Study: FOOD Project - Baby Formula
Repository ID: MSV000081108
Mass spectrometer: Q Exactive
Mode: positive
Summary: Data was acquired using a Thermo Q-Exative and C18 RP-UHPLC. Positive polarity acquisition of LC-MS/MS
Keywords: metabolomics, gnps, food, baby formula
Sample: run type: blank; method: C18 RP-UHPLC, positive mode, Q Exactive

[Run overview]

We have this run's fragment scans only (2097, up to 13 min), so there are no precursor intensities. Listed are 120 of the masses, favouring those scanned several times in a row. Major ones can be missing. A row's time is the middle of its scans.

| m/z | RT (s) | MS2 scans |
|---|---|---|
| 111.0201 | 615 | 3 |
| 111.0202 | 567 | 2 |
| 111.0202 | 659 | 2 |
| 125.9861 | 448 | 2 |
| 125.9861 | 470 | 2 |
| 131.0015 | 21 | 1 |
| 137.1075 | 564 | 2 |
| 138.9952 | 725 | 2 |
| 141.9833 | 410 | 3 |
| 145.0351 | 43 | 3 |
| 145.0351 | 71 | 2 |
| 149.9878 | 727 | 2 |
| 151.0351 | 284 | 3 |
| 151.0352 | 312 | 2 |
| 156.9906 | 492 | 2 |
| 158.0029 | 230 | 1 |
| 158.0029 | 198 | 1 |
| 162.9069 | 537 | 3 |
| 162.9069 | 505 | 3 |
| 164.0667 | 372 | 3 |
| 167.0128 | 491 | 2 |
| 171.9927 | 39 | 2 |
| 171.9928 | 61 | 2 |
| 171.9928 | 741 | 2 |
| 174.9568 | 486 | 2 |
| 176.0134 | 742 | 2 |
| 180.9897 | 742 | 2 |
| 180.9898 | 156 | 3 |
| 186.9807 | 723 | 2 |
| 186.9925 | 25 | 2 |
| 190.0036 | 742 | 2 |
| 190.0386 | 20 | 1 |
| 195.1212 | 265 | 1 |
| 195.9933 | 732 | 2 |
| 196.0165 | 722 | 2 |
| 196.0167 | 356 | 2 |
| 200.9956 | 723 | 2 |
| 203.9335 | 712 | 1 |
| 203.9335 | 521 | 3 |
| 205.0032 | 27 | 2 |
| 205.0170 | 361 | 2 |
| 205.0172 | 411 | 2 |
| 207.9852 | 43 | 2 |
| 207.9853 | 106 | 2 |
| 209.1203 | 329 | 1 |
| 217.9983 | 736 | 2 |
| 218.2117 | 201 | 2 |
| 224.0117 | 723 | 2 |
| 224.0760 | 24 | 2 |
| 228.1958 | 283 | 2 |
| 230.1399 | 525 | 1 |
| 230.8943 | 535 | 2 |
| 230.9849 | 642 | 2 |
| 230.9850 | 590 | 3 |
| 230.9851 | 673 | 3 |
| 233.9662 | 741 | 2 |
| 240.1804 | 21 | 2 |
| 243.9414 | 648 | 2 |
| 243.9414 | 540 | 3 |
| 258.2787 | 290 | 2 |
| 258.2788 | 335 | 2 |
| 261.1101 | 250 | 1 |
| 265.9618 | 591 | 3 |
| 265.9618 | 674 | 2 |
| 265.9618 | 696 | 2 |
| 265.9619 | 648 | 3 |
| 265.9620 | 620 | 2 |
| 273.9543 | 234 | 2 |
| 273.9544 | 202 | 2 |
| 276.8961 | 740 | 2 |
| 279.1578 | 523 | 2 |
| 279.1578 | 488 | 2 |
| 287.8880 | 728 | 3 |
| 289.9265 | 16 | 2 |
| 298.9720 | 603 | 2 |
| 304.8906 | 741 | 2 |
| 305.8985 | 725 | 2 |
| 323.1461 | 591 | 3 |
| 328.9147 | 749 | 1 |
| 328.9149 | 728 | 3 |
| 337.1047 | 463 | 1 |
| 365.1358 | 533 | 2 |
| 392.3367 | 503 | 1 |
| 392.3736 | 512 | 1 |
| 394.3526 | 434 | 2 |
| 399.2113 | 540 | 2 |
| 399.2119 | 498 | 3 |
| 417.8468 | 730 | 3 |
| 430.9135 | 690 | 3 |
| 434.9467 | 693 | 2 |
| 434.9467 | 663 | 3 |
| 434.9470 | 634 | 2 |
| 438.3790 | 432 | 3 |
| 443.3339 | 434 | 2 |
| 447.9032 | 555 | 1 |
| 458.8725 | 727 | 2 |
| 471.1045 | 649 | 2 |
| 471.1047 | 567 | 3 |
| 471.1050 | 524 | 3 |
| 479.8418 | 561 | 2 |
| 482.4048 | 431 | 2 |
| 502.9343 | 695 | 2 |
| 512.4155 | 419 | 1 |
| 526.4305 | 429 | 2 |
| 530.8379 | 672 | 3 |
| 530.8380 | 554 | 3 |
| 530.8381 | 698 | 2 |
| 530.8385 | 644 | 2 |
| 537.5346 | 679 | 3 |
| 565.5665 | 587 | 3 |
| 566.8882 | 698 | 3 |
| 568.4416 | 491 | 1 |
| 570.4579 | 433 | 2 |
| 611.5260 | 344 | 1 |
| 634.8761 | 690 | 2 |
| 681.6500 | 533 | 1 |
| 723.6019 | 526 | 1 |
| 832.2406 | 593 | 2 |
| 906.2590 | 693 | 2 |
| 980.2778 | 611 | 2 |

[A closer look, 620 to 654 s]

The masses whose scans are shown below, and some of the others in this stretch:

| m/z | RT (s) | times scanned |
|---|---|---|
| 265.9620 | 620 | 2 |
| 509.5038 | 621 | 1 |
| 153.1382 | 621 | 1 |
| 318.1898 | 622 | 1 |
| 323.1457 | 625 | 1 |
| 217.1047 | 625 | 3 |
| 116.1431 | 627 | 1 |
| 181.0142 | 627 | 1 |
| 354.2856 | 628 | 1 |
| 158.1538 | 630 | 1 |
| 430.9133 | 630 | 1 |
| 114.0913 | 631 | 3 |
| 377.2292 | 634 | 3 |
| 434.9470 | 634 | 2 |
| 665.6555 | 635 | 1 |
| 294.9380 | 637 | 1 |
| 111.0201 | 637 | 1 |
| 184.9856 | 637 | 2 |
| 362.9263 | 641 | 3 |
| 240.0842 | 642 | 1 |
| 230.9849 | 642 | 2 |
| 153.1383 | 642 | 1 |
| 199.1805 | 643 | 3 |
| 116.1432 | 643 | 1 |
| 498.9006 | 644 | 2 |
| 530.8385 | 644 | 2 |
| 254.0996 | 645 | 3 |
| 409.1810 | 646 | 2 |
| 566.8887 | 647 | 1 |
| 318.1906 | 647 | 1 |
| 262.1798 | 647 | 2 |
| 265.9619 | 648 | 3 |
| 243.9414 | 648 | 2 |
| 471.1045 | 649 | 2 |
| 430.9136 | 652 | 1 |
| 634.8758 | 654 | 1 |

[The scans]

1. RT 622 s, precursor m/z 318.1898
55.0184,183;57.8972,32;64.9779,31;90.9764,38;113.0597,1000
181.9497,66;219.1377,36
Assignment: Likely formula C15H24O6 ([M+NH4]+, ion C15H28NO6+). Estimated probability 0.96.
Annotated peaks: 113.0597: C6H9O2+ | 55.0184: C3H3O+
Ranked candidates for C15H24O6 [M+NH4]+: 2-[2-(2-prop-2-enoyloxypropoxy)propoxy]propyl prop-2-enoate, C=CC(=O)OCC(C)OCC(C)OCC(C)OC(=O)C=C (0.23) | C=CC(=O)OCC(C)OCC(C)OC(C)COC(=O)C=C (0.13) | C=CC(=O)OC(C)COCC(C)OCC(C)OC(=O)C=C (0.08) | C=CC(=O)OCC(C)OC(C)COCC(C)OC(=O)C=C (0.03) | 3-[3-(3-prop-2-enoyloxypropoxy)propoxy]propyl prop-2-enoate, C=CC(=O)OCCCOCCCOCCCOC(=O)C=C (0.03) | other (0.50)

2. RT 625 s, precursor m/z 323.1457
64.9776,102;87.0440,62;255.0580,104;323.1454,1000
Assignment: Elutes with scan 1, and together they fit one molecule, C15H24O6, as [M+NH4]+ there and [M+Na]+ here. That would make the ion C15H24NaO6+.

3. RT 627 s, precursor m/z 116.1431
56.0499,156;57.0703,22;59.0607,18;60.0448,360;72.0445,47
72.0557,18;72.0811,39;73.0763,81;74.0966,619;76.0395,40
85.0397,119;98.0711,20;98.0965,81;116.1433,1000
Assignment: Likely formula C7H17N ([M+H]+, ion C7H18N+).

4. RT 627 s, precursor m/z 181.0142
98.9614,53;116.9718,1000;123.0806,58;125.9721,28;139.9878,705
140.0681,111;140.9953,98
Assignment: Likely inorganic or metal-containing ion. Estimated probability 0.80.

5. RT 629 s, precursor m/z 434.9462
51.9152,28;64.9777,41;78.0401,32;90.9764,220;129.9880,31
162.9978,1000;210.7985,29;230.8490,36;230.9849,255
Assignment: Likely inorganic or metal-containing ion. Estimated probability 0.80.

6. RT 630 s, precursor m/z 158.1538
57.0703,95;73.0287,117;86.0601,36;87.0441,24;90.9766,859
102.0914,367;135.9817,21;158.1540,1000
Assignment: Tentative composition C9H20NO+.

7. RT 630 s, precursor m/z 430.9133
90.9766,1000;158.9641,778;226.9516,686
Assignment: Likely salt cluster ion. Estimated probability 0.80.

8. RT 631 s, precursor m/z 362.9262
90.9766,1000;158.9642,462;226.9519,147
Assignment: Likely salt cluster ion. Estimated probability 0.94.

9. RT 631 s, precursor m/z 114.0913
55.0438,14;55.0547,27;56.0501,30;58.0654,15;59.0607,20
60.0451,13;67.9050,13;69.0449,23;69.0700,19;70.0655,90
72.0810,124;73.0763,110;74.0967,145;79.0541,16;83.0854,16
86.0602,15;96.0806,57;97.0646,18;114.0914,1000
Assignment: Likely formula C6H11NO ([M+H]+, ion C6H12NO+). Estimated probability 0.85.
Annotated peaks: 114.0914: C6H12NO+ (precursor) | 97.0646: C6H9O+ (loss of NH3) | 96.0806: C6H10N+ (loss of H2O) | 86.0602: C4H8NO+ (loss of C2H4) | 79.0541: C6H7+ (loss of H2O + NH3) | 72.0810: C4H10N+ (loss of C2H2O) | 70.0655: C4H8N+ (loss of C2H4O) | 69.0700: C5H9+ (loss of CH3NO) | 60.0451: C2H6NO+ (loss of C4H6) | 58.0654: C3H8N+ (loss of C3H4O) | 56.0501: C3H6N+ (loss of C3H6O) | 55.0547: C4H7+ (loss of C2H5NO)

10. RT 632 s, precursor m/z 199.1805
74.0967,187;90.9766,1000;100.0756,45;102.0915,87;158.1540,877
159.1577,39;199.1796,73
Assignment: Tentative composition C11H23N2O+. Estimated probability 0.89.
Annotated peaks: 199.1796: C11H23N2O+ (precursor) | 158.1540: C9H20NO+ (loss of C2H3N) | 102.0915: C5H12NO+ (loss of C6H11N) | 100.0756: C5H10NO+ (loss of C6H13N) | 74.0967: C4H12N+

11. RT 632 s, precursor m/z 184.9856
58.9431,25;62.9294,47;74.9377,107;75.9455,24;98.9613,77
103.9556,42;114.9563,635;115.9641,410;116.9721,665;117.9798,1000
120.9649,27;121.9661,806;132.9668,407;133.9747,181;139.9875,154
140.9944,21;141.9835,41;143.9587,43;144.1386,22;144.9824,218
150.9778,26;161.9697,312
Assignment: Likely inorganic or metal-containing ion. Estimated probability 0.80.

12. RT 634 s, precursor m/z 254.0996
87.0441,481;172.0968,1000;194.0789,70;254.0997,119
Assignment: Tentatively 2-[acetyl(2-acetyloxyethyl)amino]ethyl acetate, CC(=O)OCCN(CCOC(C)=O)C(C)=O (C10H17NO5, [M+Na]+). Estimated probability 0.65. Class: Carboxylic acids and derivatives.
Annotated peaks: 254.0997: C10H17NNaO5+ (precursor) | 194.0789: C8H13NNaO3+ (loss of C2H4O2) | 172.0968: C8H14NO3+ (loss of C2H3NaO2) | 87.0441: C4H7O2+
Ranked candidates for C10H17NO5 [M+Na]+: 2-[acetyl(2-acetyloxyethyl)amino]ethyl acetate, CC(=O)OCCN(CCOC(C)=O)C(C)=O (0.65) | other (0.35)

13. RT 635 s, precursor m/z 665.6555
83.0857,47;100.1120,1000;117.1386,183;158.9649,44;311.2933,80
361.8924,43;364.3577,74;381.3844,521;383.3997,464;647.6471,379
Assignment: Likely formula C42H84N2O3 ([M+H]+, ion C42H85N2O3+). Estimated probability 0.98.
Annotated peaks: 647.6471: C42H83N2O2+ (loss of H2O) | 383.3997: C24H51N2O+ | 381.3844: C24H49N2O+ | 364.3577: C24H46NO+ | 311.2933: C20H39O2+ | 117.1386: C6H17N2+ | 100.1120: C6H14N+ | 83.0857: C6H11+
Ranked candidates for C42H84N2O3 [M+H]+: CCCCCCCCCCCCCCCCCC(=O)NCCCCCCNC(=O)CCCCCCCCCCC(O)CCCCCC (in silico) (0.18) | CCCCCCCCCCCCCCCCCC(=O)NCCCCCCNC(=O)CC(O)CCCCCCCCCCCCCCC (in silico) (0.03) | other (0.79)

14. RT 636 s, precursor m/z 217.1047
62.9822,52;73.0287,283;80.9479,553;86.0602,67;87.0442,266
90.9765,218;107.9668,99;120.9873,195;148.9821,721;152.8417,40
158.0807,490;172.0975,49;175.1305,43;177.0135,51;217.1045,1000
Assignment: No annotation.

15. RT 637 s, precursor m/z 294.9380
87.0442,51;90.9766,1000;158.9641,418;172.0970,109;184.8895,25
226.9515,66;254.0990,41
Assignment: Likely salt cluster ion. Estimated probability 0.80.

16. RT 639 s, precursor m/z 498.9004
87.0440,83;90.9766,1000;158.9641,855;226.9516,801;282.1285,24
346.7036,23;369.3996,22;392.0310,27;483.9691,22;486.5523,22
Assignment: Likely salt cluster ion. Estimated probability 0.96.

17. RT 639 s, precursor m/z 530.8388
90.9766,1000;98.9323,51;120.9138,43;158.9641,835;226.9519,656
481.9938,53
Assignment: Probably not a sample metabolite as such: salt cluster ion, C5H9O12Cl2Na7K+. Estimated probability 0.85.

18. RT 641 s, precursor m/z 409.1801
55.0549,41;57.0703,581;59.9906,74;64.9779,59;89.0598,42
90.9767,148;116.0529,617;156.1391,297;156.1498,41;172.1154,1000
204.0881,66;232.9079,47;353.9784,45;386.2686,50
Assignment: Candidate ion formulas, none certain: C20H29N2O5S+, score 0.20.

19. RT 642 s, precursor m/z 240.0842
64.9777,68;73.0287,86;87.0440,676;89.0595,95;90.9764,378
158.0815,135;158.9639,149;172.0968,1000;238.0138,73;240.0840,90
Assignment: Tentative composition C9H15NNaO5+. This ion alone may not settle the call. Estimated probability 0.80.
Annotated peaks: 240.0840: C9H15NNaO5+ (precursor) | 172.0968: C8H14NO3+ (loss of CHNaO2) | 158.0815: C7H12NO3+ (loss of C2H3NaO2) | 89.0595: C4H9O2+ | 87.0440: C4H7O2+ | 73.0287: C3H5O2+

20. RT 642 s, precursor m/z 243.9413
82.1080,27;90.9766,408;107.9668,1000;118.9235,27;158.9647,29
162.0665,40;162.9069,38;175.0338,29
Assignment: Probably not a sample metabolite as such: salt cluster ion, C2NO5F3Na3+. Estimated probability 0.97.

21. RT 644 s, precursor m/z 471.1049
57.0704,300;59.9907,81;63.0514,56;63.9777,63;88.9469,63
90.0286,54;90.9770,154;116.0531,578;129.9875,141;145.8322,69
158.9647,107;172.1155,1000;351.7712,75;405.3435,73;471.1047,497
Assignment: Probably not a sample metabolite as such: aluminium adduct ion, AlC17H25O12Na+. Estimated probability 0.61.

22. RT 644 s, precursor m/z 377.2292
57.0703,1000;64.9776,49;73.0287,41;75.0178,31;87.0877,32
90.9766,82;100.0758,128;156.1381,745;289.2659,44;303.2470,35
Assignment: Candidate ion formulas, none certain: C17H33N2O7+, score 0.27.

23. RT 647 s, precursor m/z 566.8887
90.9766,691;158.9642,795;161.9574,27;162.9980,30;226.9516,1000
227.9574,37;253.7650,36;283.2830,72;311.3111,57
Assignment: Likely salt cluster ion. Estimated probability 0.80.

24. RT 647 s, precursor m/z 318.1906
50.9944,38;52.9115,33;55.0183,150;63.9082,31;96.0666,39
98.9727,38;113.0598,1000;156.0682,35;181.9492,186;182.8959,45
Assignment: Likely formula C15H24O6 ([M+NH4]+, ion C15H28NO6+). Estimated probability 0.94.
Annotated peaks: 113.0598: C6H9O2+ | 55.0183: C3H3O+
Ranked candidates for C15H24O6 [M+NH4]+: 2-[2-(2-prop-2-enoyloxypropoxy)propoxy]propyl prop-2-enoate, C=CC(=O)OCC(C)OCC(C)OCC(C)OC(=O)C=C (0.22) | C=CC(=O)OCC(C)OCC(C)OC(C)COC(=O)C=C (0.13) | C=CC(=O)OC(C)COCC(C)OCC(C)OC(=O)C=C (0.08) | C=CC(=O)OCC(C)OC(C)COCC(C)OC(=O)C=C (0.03) | 3-[3-(3-prop-2-enoyloxypropoxy)propoxy]propyl prop-2-enoate, C=CC(=O)OCCCOCCCOCCCOC(=O)C=C (0.03) | other (0.51)

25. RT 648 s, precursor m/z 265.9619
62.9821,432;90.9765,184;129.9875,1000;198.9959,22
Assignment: Likely inorganic or metal-containing ion. Estimated probability 0.80.

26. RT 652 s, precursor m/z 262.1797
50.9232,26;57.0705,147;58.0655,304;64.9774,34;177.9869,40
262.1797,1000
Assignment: Composition C16H24NO2+; not identified further. Estimated probability 0.92.
Annotated peaks: 262.1797: C16H24NO2+ (precursor) | 58.0655: C3H8N+ | 57.0705: C4H9+

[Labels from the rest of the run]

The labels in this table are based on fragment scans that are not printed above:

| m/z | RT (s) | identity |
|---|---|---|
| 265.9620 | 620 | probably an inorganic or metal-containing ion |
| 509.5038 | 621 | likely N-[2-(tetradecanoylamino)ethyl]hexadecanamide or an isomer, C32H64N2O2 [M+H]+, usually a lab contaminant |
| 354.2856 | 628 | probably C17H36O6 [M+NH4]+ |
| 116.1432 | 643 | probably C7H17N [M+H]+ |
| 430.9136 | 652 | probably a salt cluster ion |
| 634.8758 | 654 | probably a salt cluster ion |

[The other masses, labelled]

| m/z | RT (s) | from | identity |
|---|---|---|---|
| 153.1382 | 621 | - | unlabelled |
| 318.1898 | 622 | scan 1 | probably C15H24O6 [M+NH4]+ |
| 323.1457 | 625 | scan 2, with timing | probably [M+Na]+ of the molecule that gives 318.1898 (C15H24O6) |
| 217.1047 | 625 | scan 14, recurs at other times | unlabelled (perhaps background, or a peak's tail) |
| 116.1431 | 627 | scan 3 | probably C7H17N [M+H]+ |
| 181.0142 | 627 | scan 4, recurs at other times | probably an inorganic or metal-containing ion (perhaps background, or a peak's tail) |
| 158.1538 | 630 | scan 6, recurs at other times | tentatively C9H20NO+ (perhaps background, or a peak's tail) |
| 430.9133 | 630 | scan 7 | probably a salt cluster ion |
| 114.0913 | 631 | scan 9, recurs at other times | probably C6H11NO [M+H]+ (perhaps background, or a peak's tail) |
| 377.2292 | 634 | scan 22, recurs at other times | unlabelled (perhaps background, or a peak's tail) |
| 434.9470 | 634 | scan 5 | probably an inorganic or metal-containing ion |
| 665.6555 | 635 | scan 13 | probably C42H84N2O3 [M+H]+ |
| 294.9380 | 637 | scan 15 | probably a salt cluster ion |
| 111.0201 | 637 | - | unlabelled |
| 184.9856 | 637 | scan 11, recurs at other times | probably an inorganic or metal-containing ion (perhaps background, or a peak's tail) |
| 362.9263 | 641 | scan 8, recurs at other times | probably a salt cluster ion (perhaps background, or a peak's tail) |
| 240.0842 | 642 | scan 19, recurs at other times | tentatively C9H15NNaO5+ (perhaps background, or a peak's tail) |
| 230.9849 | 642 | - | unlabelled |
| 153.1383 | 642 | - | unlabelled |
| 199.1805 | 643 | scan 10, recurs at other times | tentatively C11H23N2O+ (perhaps background, or a peak's tail) |
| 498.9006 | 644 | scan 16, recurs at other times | probably a salt cluster ion (perhaps background, or a peak's tail) |
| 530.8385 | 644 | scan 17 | probably a salt cluster ion |
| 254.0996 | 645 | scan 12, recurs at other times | tentatively 2-[acetyl(2-acetyloxyethyl)amino]ethyl acetate, C10H17NO5 [M+Na]+, usually a lab contaminant (perhaps background, or a peak's tail) |
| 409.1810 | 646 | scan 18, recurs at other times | unlabelled (perhaps background, or a peak's tail) |
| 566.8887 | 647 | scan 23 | probably a salt cluster ion |
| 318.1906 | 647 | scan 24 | probably C15H24O6 [M+NH4]+ |
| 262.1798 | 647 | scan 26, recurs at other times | C16H24NO2+ (perhaps background, or a peak's tail) |
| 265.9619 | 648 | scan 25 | probably an inorganic or metal-containing ion |
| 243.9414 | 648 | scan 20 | probably a salt cluster ion |
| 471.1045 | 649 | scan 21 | probably an aluminium adduct ion |

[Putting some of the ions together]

- At 622 s, 2 masses probably come from one molecule, C15H24O6: 318.1898 [M+NH4]+ and 323.1457 [M+Na]+.